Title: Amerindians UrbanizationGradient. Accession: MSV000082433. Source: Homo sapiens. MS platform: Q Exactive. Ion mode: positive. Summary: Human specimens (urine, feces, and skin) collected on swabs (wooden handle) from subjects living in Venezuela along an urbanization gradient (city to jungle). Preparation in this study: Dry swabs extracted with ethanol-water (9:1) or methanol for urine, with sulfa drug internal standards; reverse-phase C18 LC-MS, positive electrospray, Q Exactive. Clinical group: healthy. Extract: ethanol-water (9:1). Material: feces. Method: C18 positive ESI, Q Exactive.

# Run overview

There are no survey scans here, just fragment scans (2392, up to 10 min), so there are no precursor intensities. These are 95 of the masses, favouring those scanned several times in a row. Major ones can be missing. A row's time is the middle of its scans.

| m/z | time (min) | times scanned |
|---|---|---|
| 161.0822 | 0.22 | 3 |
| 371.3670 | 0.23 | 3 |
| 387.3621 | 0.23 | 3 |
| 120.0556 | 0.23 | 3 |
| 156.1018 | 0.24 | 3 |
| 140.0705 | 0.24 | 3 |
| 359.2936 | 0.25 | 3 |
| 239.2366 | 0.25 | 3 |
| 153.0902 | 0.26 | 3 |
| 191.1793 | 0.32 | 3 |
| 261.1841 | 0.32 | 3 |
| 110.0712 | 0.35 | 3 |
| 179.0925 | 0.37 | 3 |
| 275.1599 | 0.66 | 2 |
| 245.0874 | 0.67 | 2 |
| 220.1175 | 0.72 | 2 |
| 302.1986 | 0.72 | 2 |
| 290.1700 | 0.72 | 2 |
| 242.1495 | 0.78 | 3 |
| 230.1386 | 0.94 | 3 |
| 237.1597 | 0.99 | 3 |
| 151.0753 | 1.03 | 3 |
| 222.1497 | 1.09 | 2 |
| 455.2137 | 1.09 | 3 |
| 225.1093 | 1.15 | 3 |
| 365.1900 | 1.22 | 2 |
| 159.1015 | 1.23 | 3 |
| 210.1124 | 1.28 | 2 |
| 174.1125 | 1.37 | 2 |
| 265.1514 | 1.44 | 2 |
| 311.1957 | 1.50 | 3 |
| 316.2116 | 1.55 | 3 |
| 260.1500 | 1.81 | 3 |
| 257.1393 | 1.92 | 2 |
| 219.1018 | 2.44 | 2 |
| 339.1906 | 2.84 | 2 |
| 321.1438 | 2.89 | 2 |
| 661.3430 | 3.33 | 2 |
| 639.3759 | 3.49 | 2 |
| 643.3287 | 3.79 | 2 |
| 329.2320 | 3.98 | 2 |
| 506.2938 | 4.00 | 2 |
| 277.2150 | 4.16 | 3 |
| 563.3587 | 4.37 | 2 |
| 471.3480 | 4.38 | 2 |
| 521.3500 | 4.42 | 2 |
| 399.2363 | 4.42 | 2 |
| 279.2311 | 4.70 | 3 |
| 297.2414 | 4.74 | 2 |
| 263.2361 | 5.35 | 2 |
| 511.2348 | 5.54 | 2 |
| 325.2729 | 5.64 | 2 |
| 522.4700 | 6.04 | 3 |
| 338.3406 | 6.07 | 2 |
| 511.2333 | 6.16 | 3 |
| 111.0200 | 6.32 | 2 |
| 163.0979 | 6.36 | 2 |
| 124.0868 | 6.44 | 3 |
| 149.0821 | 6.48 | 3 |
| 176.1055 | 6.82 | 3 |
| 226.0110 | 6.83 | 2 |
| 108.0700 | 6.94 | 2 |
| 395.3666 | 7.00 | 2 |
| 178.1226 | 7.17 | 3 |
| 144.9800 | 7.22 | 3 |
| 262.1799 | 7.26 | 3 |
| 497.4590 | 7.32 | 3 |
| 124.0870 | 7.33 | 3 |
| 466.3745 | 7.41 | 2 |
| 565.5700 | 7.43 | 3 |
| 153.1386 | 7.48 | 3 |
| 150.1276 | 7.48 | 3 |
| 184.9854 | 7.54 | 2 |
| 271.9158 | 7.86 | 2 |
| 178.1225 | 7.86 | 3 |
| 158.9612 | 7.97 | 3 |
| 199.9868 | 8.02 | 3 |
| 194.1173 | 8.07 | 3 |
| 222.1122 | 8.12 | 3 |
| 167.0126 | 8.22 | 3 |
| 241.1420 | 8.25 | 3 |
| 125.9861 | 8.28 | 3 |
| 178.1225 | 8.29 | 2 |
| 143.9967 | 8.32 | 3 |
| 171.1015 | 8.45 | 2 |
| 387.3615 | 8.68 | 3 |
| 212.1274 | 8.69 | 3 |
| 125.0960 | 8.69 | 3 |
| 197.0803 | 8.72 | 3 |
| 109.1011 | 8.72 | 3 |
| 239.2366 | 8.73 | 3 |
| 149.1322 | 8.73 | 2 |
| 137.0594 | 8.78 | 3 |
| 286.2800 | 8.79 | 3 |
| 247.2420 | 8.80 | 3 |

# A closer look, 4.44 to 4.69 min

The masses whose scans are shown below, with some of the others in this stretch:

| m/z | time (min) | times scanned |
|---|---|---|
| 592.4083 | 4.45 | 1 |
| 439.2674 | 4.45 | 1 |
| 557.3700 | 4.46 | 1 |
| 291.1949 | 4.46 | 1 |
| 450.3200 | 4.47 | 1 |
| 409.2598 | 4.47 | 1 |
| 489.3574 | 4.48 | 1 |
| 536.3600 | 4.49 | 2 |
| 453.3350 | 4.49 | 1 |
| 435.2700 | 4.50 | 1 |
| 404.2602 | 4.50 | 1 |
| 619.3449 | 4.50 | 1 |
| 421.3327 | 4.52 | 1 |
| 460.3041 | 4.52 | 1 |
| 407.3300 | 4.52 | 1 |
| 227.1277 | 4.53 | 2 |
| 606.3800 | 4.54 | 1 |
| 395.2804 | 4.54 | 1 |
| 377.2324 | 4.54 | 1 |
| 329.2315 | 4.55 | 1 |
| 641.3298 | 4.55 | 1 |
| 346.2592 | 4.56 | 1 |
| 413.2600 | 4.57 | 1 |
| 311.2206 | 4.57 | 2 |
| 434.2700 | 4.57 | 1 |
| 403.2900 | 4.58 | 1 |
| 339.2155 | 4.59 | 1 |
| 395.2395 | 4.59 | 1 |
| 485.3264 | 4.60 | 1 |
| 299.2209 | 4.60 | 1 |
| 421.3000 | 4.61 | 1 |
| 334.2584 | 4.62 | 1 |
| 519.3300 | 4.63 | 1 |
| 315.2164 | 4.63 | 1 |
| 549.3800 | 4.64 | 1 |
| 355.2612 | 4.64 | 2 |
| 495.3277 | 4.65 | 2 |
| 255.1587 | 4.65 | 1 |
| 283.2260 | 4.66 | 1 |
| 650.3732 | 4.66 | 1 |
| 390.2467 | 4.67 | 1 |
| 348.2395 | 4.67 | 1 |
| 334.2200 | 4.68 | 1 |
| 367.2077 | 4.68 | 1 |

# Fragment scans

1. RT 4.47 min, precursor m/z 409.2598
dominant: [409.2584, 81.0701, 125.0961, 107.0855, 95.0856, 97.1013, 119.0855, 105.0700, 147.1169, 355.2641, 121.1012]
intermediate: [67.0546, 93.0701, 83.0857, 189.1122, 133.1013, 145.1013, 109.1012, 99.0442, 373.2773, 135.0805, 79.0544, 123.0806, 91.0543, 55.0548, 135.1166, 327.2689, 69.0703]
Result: Low-mass fragments fit 147.1169 C11H15+, 145.1013 C11H13+, 135.1166 C10H15+, 133.1013 C10H13+, 119.0855 C9H11+, 109.1012 C8H13+, 107.0855 C8H11+, 105.0700 C8H9+, 97.1013 C7H13+, 95.0856 C7H11+, 93.0701 C7H9+, 91.0543 C7H7+, 83.0857 C6H11+, 81.0701 C6H9+, 79.0544 C6H7+, 69.0703 C5H9+, 67.0546 C5H7+, 55.0548 C4H7+. Candidate ion formulas, none certain: C24H33N4O2+, score 0.18; C23H37O6+, score 0.11. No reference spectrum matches.

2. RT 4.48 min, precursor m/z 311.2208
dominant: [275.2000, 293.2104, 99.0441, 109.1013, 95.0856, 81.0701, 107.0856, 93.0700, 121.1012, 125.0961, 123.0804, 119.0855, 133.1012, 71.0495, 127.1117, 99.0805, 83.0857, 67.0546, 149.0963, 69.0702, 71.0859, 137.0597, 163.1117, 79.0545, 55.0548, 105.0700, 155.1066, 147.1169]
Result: The ion is C18H31O4+.
Fragment ions: m/z 55.0548 C4H7+; m/z 67.0546 C5H7+; m/z 69.0702 C5H9+; m/z 71.0495 C4H7O+; m/z 71.0859 C5H11+; m/z 79.0545 C6H7+; m/z 81.0701 C6H9+; m/z 83.0857 C6H11+; m/z 93.0700 C7H9+; m/z 95.0856 C7H11+; m/z 99.0441 C5H7O2+; m/z 99.0805 C6H11O+; m/z 105.0700 C8H9+; m/z 107.0856 C8H11+; m/z 109.1013 C8H13+; m/z 119.0855 C9H11+; m/z 123.0804 C8H11O+; m/z 127.1117 C8H15O+; m/z 133.1012 C10H13+; m/z 137.0597 C8H9O2+; m/z 147.1169 C11H15+; m/z 149.0963 C10H13O+; m/z 155.1066 C9H15O2+; m/z 163.1117 C11H15O+; m/z 275.2000 C18H27O2+ (loss of 2 H2O); m/z 293.2104 C18H29O3+ (loss of H2O)

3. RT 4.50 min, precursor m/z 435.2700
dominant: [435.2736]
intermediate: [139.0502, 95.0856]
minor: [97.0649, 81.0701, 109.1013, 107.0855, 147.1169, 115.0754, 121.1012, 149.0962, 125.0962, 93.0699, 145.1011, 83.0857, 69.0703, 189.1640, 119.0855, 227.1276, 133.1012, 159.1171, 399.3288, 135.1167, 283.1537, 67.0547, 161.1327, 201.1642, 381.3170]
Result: Tentative composition C25H39O6+. A better scan would help confirm this.
Fragment ions: m/z 67.0547 C5H7+; m/z 69.0703 C5H9+; m/z 81.0701 C6H9+; m/z 83.0857 C6H11+; m/z 93.0699 C7H9+; m/z 95.0856 C7H11+; m/z 97.0649 C6H9O+; m/z 107.0855 C8H11+; m/z 109.1013 C8H13+; m/z 115.0754 C6H11O2+; m/z 119.0855 C9H11+; m/z 133.1012 C10H13+; m/z 135.1167 C10H15+; m/z 145.1011 C11H13+; m/z 147.1169 C11H15+; m/z 149.0962 C10H13O+; m/z 159.1171 C12H15+; m/z 161.1327 C12H17+; m/z 189.1640 C14H21+; m/z 201.1642 C15H21+; m/z 227.1276 C12H19O4+; m/z 283.1537 C15H23O5+; m/z 435.2736 C25H39O6+ precursor

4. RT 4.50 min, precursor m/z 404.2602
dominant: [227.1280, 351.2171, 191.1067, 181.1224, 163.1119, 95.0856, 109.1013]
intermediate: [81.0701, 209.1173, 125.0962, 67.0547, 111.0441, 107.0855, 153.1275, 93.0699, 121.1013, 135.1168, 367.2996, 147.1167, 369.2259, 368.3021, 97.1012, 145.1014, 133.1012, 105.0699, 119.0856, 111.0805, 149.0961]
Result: Low-mass fragments fit 147.1167 C11H15+, 145.1014 C11H13+, 135.1168 C10H15+, 133.1012 C10H13+, 119.0856 C9H11+, 109.1013 C8H13+, 107.0855 C8H11+, 105.0699 C8H9+, 97.1012 C7H13+, 95.0856 C7H11+, 93.0699 C7H9+, 81.0701 C6H9+, 67.0547 C5H7+. No formula scored well. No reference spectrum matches.

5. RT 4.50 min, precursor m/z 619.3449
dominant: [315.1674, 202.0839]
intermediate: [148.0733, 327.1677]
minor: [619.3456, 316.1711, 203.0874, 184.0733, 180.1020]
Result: [M+Na]+ of C33H48N4O6, probably Stercobilinogen, CCC1C(=O)NC(Cc2[nH]c(Cc3[nH]c(CC4NC(=O)C(C)C4CC)c(C)c3CCC(=O)O)c(CCC(=O)O)c2C)C1C.
Possible structures for C33H48N4O6 [M+Na]+ (probability): Stercobilinogen, CCC1C(=O)NC(Cc2[nH]c(Cc3[nH]c(CC4NC(=O)C(C)C4CC)c(C)c3CCC(=O)O)c(CCC(=O)O)c2C)C1C: 77%; none of these: 23%
Fragment ions: m/z 148.0733 C7H11NNaO+; m/z 202.0839 C10H13NNaO2+; m/z 619.3456 C33H48N4NaO6+ precursor

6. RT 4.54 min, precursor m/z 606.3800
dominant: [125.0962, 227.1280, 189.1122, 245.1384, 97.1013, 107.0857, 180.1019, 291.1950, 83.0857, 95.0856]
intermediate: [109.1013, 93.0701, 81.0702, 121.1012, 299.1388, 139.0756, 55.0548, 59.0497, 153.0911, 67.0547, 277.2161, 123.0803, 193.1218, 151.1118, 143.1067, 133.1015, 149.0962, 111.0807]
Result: Low-mass fragments fit 133.1015 C10H13+, 109.1013 C8H13+, 107.0857 C8H11+, 97.1013 C7H13+, 95.0856 C7H11+, 93.0701 C7H9+, 83.0857 C6H11+, 81.0702 C6H9+, 67.0547 C5H7+, 59.0497 C3H7O+, 55.0548 C4H7+. Candidate ion formulas, none certain: C37H52NO6+, score 0.17. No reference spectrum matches.

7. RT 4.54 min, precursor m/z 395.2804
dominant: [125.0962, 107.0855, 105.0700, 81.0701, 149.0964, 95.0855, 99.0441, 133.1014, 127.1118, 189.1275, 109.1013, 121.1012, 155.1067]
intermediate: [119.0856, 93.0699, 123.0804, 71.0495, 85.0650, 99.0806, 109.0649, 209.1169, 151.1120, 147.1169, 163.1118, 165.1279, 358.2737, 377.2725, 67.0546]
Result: Tentative composition C23H39O5+. This ion alone may not settle the call.
Fragment ions: m/z 67.0546 C5H7+; m/z 71.0495 C4H7O+; m/z 81.0701 C6H9+; m/z 85.0650 C5H9O+; m/z 93.0699 C7H9+; m/z 95.0855 C7H11+; m/z 99.0441 C5H7O2+; m/z 99.0806 C6H11O+; m/z 105.0700 C8H9+; m/z 107.0855 C8H11+; m/z 109.0649 C7H9O+; m/z 109.1013 C8H13+; m/z 119.0856 C9H11+; m/z 123.0804 C8H11O+; m/z 127.1118 C8H15O+; m/z 133.1014 C10H13+; m/z 147.1169 C11H15+; m/z 149.0964 C10H13O+; m/z 151.1120 C10H15O+; m/z 155.1067 C9H15O2+; m/z 163.1118 C11H15O+; m/z 165.1279 C11H17O+; m/z 189.1275 C13H17O+; m/z 209.1169 C12H17O3+

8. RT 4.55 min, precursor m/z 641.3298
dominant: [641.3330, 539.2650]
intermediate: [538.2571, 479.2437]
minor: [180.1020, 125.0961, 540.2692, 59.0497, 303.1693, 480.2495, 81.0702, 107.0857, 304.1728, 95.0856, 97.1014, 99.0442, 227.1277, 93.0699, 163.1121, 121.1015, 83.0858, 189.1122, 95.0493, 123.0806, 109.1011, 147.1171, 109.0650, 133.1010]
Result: Appears at about the same time as scan 5, and together they fit one molecule, C33H48N4O6, as [M+Na]+ there and [M+2Na-H]+ here. From this scan alone: Low-mass fragments fit 147.1171 C11H15+, 133.1010 C10H13+, 109.1011 C8H13+, 107.0857 C8H11+, 97.1014 C7H13+, 95.0856 C7H11+, 93.0699 C7H9+, 83.0858 C6H11+, 81.0702 C6H9+, 59.0497 C3H7O+. No formula scored well. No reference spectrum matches.

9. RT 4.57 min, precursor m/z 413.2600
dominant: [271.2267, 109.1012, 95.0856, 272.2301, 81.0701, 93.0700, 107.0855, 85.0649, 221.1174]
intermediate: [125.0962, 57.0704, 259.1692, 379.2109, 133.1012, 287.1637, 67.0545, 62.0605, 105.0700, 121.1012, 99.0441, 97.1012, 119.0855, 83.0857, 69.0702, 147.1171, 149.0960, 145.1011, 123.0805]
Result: Low-mass fragments fit 147.1171 C11H15+, 145.1011 C11H13+, 133.1012 C10H13+, 119.0855 C9H11+, 109.1012 C8H13+, 107.0855 C8H11+, 105.0700 C8H9+, 97.1012 C7H13+, 95.0856 C7H11+, 93.0700 C7H9+, 83.0857 C6H11+, 81.0701 C6H9+, 69.0702 C5H9+, 67.0545 C5H7+, 62.0605 C2H8NO+, 57.0704 C4H9+. No formula scored well. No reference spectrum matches.

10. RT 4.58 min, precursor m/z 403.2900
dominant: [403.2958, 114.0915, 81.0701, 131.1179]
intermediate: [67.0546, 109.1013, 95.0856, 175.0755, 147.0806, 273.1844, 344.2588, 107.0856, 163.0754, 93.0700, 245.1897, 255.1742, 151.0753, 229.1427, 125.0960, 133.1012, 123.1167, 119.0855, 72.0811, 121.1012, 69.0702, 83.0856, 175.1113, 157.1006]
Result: Low-mass fragments fit 133.1012 C10H13+, 123.1167 C9H15+, 119.0855 C9H11+, 109.1013 C8H13+, 107.0856 C8H11+, 95.0856 C7H11+, 93.0700 C7H9+, 83.0856 C6H11+, 81.0701 C6H9+, 72.0811 C4H10N+, 69.0702 C5H9+, 67.0546 C5H7+. Candidate ion formulas, none certain: C19H39N4O5+, score 0.17. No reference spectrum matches.

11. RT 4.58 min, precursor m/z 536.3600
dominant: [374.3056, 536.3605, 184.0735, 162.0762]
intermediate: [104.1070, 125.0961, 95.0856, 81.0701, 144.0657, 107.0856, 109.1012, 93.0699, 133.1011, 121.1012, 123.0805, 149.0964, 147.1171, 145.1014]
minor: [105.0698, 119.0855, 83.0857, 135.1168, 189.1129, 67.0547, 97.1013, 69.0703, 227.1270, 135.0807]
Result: Mass differences fit C6H10O5 to 374.3056. Candidate ion formulas, none certain: C27H54NO7S+, score 0.52; C30H50NO7+, score 0.19. Assuming C27H54NO7S+: assigned ions: 374.3056 C24H40NO2+, 227.1270 C12H19O4+, 189.1129 C9H17O4+, 162.0762 C6H12NO4+, 149.0964 C10H13O+, 147.1171 C11H15+, 145.1014 C11H13+, 144.0657 C6H10NO3+, 135.1168 C10H15+, 135.0807 C9H11O+, 133.1011 C10H13+, 123.0805 C8H11O+, 119.0855 C9H11+, 109.1012 C8H13+, 107.0856 C8H11+, 105.0698 C8H9+, 104.1070 C5H14NO+, 97.1013 C7H13+, 95.0856 C7H11+, 93.0699 C7H9+, 83.0857 C6H11+, 81.0701 C6H9+, 69.0703 C5H9+, 67.0547 C5H7+. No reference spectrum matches.

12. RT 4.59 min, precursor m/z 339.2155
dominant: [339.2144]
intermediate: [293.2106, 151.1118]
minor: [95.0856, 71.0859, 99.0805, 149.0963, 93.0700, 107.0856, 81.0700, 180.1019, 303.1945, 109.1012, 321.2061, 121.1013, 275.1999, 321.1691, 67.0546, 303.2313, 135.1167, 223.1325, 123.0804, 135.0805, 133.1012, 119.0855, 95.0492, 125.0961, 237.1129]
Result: Tentative composition C19H31O5+. A better scan would help confirm this.
Fragment ions: m/z 67.0546 C5H7+; m/z 71.0859 C5H11+; m/z 81.0700 C6H9+; m/z 93.0700 C7H9+; m/z 95.0492 C6H7O+; m/z 95.0856 C7H11+; m/z 99.0805 C6H11O+; m/z 107.0856 C8H11+; m/z 109.1012 C8H13+; m/z 119.0855 C9H11+; m/z 123.0804 C8H11O+; m/z 133.1012 C10H13+; m/z 135.0805 C9H11O+; m/z 135.1167 C10H15+; m/z 149.0963 C10H13O+; m/z 151.1118 C10H15O+; m/z 223.1325 C13H19O3+; m/z 237.1129 C13H17O4+; m/z 275.1999 C18H27O2+ (loss of CH2O2 + H2O); m/z 293.2106 C18H29O3+ (loss of CH2O2); m/z 303.1945 C19H27O3+ (loss of 2 H2O); m/z 321.2061 C19H29O4+ (loss of H2O); m/z 339.2144 C19H31O5+ precursor

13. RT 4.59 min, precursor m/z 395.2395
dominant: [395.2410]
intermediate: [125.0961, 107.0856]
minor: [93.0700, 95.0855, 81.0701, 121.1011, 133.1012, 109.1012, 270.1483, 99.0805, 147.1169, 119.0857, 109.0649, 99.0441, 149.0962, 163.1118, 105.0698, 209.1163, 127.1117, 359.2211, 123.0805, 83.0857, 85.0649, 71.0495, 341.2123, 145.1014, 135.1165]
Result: Tentative composition C22H35O6+.
Possible structures for C22H34O6 [M+H]+ (probability): CC1(C)OC2(CCC(C)(C3CCC(C4(C)CCC(=O)O4)O3)O2)C2(C)CCC1O2: 22%; none of these: 78%
Fragment ions: m/z 71.0495 C4H7O+; m/z 81.0701 C6H9+; m/z 83.0857 C6H11+; m/z 85.0649 C5H9O+; m/z 93.0700 C7H9+; m/z 95.0855 C7H11+; m/z 99.0441 C5H7O2+; m/z 99.0805 C6H11O+; m/z 105.0698 C8H9+; m/z 107.0856 C8H11+; m/z 109.0649 C7H9O+; m/z 109.1012 C8H13+; m/z 119.0857 C9H11+; m/z 123.0805 C8H11O+; m/z 127.1117 C8H15O+; m/z 133.1012 C10H13+; m/z 135.1165 C10H15+; m/z 145.1014 C11H13+; m/z 147.1169 C11H15+; m/z 149.0962 C10H13O+; m/z 163.1118 C11H15O+; m/z 209.1163 C12H17O3+; m/z 341.2123 C22H29O3+ (loss of 3 H2O); m/z 359.2211 C22H31O4+ (loss of 2 H2O); m/z 395.2410 C22H35O6+ precursor

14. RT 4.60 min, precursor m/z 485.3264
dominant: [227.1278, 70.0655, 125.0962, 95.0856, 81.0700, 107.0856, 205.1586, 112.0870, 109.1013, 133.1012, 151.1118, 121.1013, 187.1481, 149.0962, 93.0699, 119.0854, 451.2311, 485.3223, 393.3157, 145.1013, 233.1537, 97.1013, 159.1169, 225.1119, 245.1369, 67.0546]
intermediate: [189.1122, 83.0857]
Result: Low-mass fragments fit 159.1169 C12H15+, 145.1013 C11H13+, 133.1012 C10H13+, 119.0854 C9H11+, 109.1013 C8H13+, 107.0856 C8H11+, 97.1013 C7H13+, 95.0856 C7H11+, 93.0699 C7H9+, 83.0857 C6H11+, 81.0700 C6H9+, 70.0655 C4H8N+, 67.0546 C5H7+. No formula scored well. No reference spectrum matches.

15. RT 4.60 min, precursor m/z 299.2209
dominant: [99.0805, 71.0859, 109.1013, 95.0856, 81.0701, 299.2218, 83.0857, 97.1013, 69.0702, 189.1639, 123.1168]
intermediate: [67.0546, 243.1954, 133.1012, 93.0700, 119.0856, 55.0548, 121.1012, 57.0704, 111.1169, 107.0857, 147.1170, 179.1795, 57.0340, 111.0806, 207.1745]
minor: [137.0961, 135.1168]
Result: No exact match. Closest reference: MG 12:0 ([M+H-H2O]+ 257.2111), shifted by +42.0106 (+C2H2O). That gives C17H31O4+. The formula is firmer than the structure.
Fragment ions: m/z 55.0548 C4H7+; m/z 57.0340 C3H5O+; m/z 57.0704 C4H9+; m/z 67.0546 C5H7+; m/z 69.0702 C5H9+; m/z 71.0859 C5H11+; m/z 81.0701 C6H9+; m/z 83.0857 C6H11+; m/z 93.0700 C7H9+; m/z 95.0856 C7H11+; m/z 97.1013 C7H13+; m/z 99.0805 C6H11O+; m/z 107.0857 C8H11+; m/z 109.1013 C8H13+; m/z 111.0806 C7H11O+; m/z 119.0856 C9H11+; m/z 123.1168 C9H15+; m/z 133.1012 C10H13+; m/z 137.0961 C9H13O+; m/z 147.1170 C11H15+; m/z 243.1954 C14H27O3+ (loss of C3H4O); m/z 299.2218 C17H31O4+ precursor

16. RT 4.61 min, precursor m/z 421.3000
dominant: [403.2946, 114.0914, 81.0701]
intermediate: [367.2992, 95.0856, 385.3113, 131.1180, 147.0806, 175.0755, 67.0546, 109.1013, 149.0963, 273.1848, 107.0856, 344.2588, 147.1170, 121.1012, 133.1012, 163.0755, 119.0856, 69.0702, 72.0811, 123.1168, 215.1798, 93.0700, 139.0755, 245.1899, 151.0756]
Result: Low-mass fragments fit 147.1170 C11H15+, 133.1012 C10H13+, 123.1168 C9H15+, 119.0856 C9H11+, 109.1013 C8H13+, 107.0856 C8H11+, 95.0856 C7H11+, 93.0700 C7H9+, 81.0701 C6H9+, 72.0811 C4H10N+, 69.0702 C5H9+, 67.0546 C5H7+. No formula scored well. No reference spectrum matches.

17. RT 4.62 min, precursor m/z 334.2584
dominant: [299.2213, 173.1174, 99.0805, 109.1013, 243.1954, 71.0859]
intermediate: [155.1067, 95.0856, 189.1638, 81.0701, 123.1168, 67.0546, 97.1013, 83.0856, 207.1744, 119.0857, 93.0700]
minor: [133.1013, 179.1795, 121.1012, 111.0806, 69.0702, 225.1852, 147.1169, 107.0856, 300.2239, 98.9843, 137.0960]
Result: Ion C17H36NO5+, likely [M+NH4]+ of C17H32O5; structure open.
Fragment ions: m/z 67.0546 C5H7+; m/z 69.0702 C5H9+; m/z 71.0859 C5H11+; m/z 81.0701 C6H9+; m/z 83.0856 C6H11+; m/z 93.0700 C7H9+; m/z 95.0856 C7H11+; m/z 97.1013 C7H13+; m/z 99.0805 C6H11O+; m/z 107.0856 C8H11+; m/z 109.1013 C8H13+; m/z 111.0806 C7H11O+; m/z 119.0857 C9H11+; m/z 123.1168 C9H15+; m/z 133.1013 C10H13+; m/z 137.0960 C9H13O+; m/z 147.1169 C11H15+; m/z 155.1067 C9H15O2+; m/z 173.1174 C9H17O3+; m/z 179.1795 C13H23+; m/z 189.1638 C14H21+; m/z 207.1744 C14H23O+; m/z 225.1852 C14H25O2+; m/z 243.1954 C14H27O3+ (loss of C3H9NO2); m/z 299.2213 C17H31O4+ (loss of H2O + NH3)

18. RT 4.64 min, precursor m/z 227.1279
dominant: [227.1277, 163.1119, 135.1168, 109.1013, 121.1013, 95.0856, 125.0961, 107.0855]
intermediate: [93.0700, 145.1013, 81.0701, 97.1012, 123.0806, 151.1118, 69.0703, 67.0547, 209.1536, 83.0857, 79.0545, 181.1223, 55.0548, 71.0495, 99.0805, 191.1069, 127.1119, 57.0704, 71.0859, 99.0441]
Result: The ion is C12H19O4+.
Fragment ions: m/z 55.0548 C4H7+; m/z 57.0704 C4H9+; m/z 67.0547 C5H7+; m/z 69.0703 C5H9+; m/z 71.0495 C4H7O+; m/z 71.0859 C5H11+; m/z 79.0545 C6H7+; m/z 81.0701 C6H9+; m/z 83.0857 C6H11+; m/z 93.0700 C7H9+; m/z 95.0856 C7H11+; m/z 97.1012 C7H13+; m/z 99.0441 C5H7O2+; m/z 99.0805 C6H11O+; m/z 107.0855 C8H11+; m/z 109.1013 C8H13+; m/z 123.0806 C8H11O+; m/z 127.1119 C8H15O+; m/z 135.1168 C10H15+ (loss of C2H4O4); m/z 145.1013 C11H13+; m/z 151.1118 C10H15O+ (loss of C2H4O3); m/z 163.1119 C11H15O+ (loss of CH2O2 + H2O); m/z 181.1223 C11H17O2+ (loss of CH2O2); m/z 191.1069 C12H15O2+ (loss of 2 H2O); m/z 227.1277 C12H19O4+ precursor

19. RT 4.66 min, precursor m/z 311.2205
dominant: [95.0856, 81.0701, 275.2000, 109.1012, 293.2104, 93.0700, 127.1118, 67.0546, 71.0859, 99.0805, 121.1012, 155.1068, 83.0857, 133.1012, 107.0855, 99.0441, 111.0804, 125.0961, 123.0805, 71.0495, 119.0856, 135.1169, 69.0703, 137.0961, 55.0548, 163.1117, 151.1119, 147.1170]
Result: The ion is C18H31O4+. Likely class: Fatty Acyls.
Fragment ions: m/z 55.0548 C4H7+; m/z 67.0546 C5H7+; m/z 69.0703 C5H9+; m/z 71.0495 C4H7O+; m/z 71.0859 C5H11+; m/z 81.0701 C6H9+; m/z 83.0857 C6H11+; m/z 93.0700 C7H9+; m/z 95.0856 C7H11+; m/z 99.0441 C5H7O2+; m/z 99.0805 C6H11O+; m/z 107.0855 C8H11+; m/z 109.1012 C8H13+; m/z 111.0804 C7H11O+; m/z 119.0856 C9H11+; m/z 123.0805 C8H11O+; m/z 127.1118 C8H15O+; m/z 133.1012 C10H13+; m/z 135.1169 C10H15+; m/z 137.0961 C9H13O+; m/z 147.1170 C11H15+; m/z 151.1119 C10H15O+; m/z 155.1068 C9H15O2+; m/z 163.1117 C11H15O+; m/z 275.2000 C18H27O2+ (loss of 2 H2O); m/z 293.2104 C18H29O3+ (loss of H2O)

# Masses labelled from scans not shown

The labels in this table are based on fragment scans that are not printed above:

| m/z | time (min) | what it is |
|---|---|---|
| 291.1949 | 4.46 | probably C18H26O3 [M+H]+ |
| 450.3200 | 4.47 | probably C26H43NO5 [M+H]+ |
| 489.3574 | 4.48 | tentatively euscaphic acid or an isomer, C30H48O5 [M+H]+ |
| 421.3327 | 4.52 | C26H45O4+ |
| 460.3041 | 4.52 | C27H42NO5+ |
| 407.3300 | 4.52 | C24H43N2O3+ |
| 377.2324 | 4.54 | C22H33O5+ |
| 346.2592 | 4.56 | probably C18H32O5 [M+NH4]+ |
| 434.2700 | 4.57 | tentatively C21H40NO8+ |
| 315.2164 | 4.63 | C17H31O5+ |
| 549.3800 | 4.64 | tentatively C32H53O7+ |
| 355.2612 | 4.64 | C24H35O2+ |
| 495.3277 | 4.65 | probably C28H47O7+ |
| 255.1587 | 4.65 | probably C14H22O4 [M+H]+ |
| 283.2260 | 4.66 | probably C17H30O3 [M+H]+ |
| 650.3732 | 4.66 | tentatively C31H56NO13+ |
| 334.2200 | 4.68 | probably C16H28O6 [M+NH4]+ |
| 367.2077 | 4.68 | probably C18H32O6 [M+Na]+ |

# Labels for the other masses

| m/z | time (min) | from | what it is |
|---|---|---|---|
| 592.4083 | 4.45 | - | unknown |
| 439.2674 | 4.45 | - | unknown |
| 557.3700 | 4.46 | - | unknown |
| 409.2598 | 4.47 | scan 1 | unknown |
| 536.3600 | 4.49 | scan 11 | unknown |
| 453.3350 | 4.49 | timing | probably [M+H-2H2O]+ of the molecule that gives 489.3574 (tentatively euscaphic acid or an isomer) |
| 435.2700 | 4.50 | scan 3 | tentatively C25H39O6+ |
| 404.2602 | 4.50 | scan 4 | unknown |
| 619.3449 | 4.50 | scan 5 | likely Stercobilinogen, C33H48N4O6 [M+Na]+ |
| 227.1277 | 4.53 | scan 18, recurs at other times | C12H19O4+ (perhaps background, or a peak's tail) |
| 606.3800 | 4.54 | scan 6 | unknown |
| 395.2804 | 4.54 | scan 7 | tentatively C23H39O5+ |
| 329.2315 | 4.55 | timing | probably [M+H]+ of the molecule that gives 346.2592 (C18H32O5) |
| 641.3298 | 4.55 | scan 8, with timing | probably [M+2Na-H]+ of the molecule that gives 619.3449 (likely Stercobilinogen) |
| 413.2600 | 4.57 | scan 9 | unknown |
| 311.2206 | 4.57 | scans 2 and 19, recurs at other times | C18H31O4+ (perhaps background, or a peak's tail) |
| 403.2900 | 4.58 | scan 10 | unknown |
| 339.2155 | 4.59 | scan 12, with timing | tentatively C19H31O5+, though it may just be [M+Na]+ of the molecule that gives 334.2584 (C17H32O5) |
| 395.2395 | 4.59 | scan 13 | tentatively C22H35O6+ |
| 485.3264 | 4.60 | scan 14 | unknown |
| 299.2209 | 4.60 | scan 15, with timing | probably [M+H-H2O]+ of the molecule that gives 334.2584 (C17H32O5) |
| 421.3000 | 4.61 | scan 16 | unknown |
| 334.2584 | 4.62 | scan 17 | probably C17H32O5 [M+NH4]+ |
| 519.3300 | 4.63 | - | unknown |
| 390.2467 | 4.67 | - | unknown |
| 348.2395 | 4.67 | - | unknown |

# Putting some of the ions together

- At 4.48 min, 2 masses probably come from one molecule, tentatively euscaphic acid or an isomer (C30H48O5): 489.3574 [M+H]+ and 453.3350 [M+H-2H2O]+.
- At 4.50 min, 2 masses probably come from one molecule, likely Stercobilinogen (C33H48N4O6): 619.3449 [M+Na]+ and 641.3298 [M+2Na-H]+.
- At 4.56 min, 2 masses probably come from one molecule, C18H32O5: 346.2592 [M+NH4]+ and 329.2315 [M+H]+.
- At 4.62 min, 2 masses probably come from one molecule, C17H32O5: 334.2584 [M+NH4]+ and 299.2209 [M+H-H2O]+.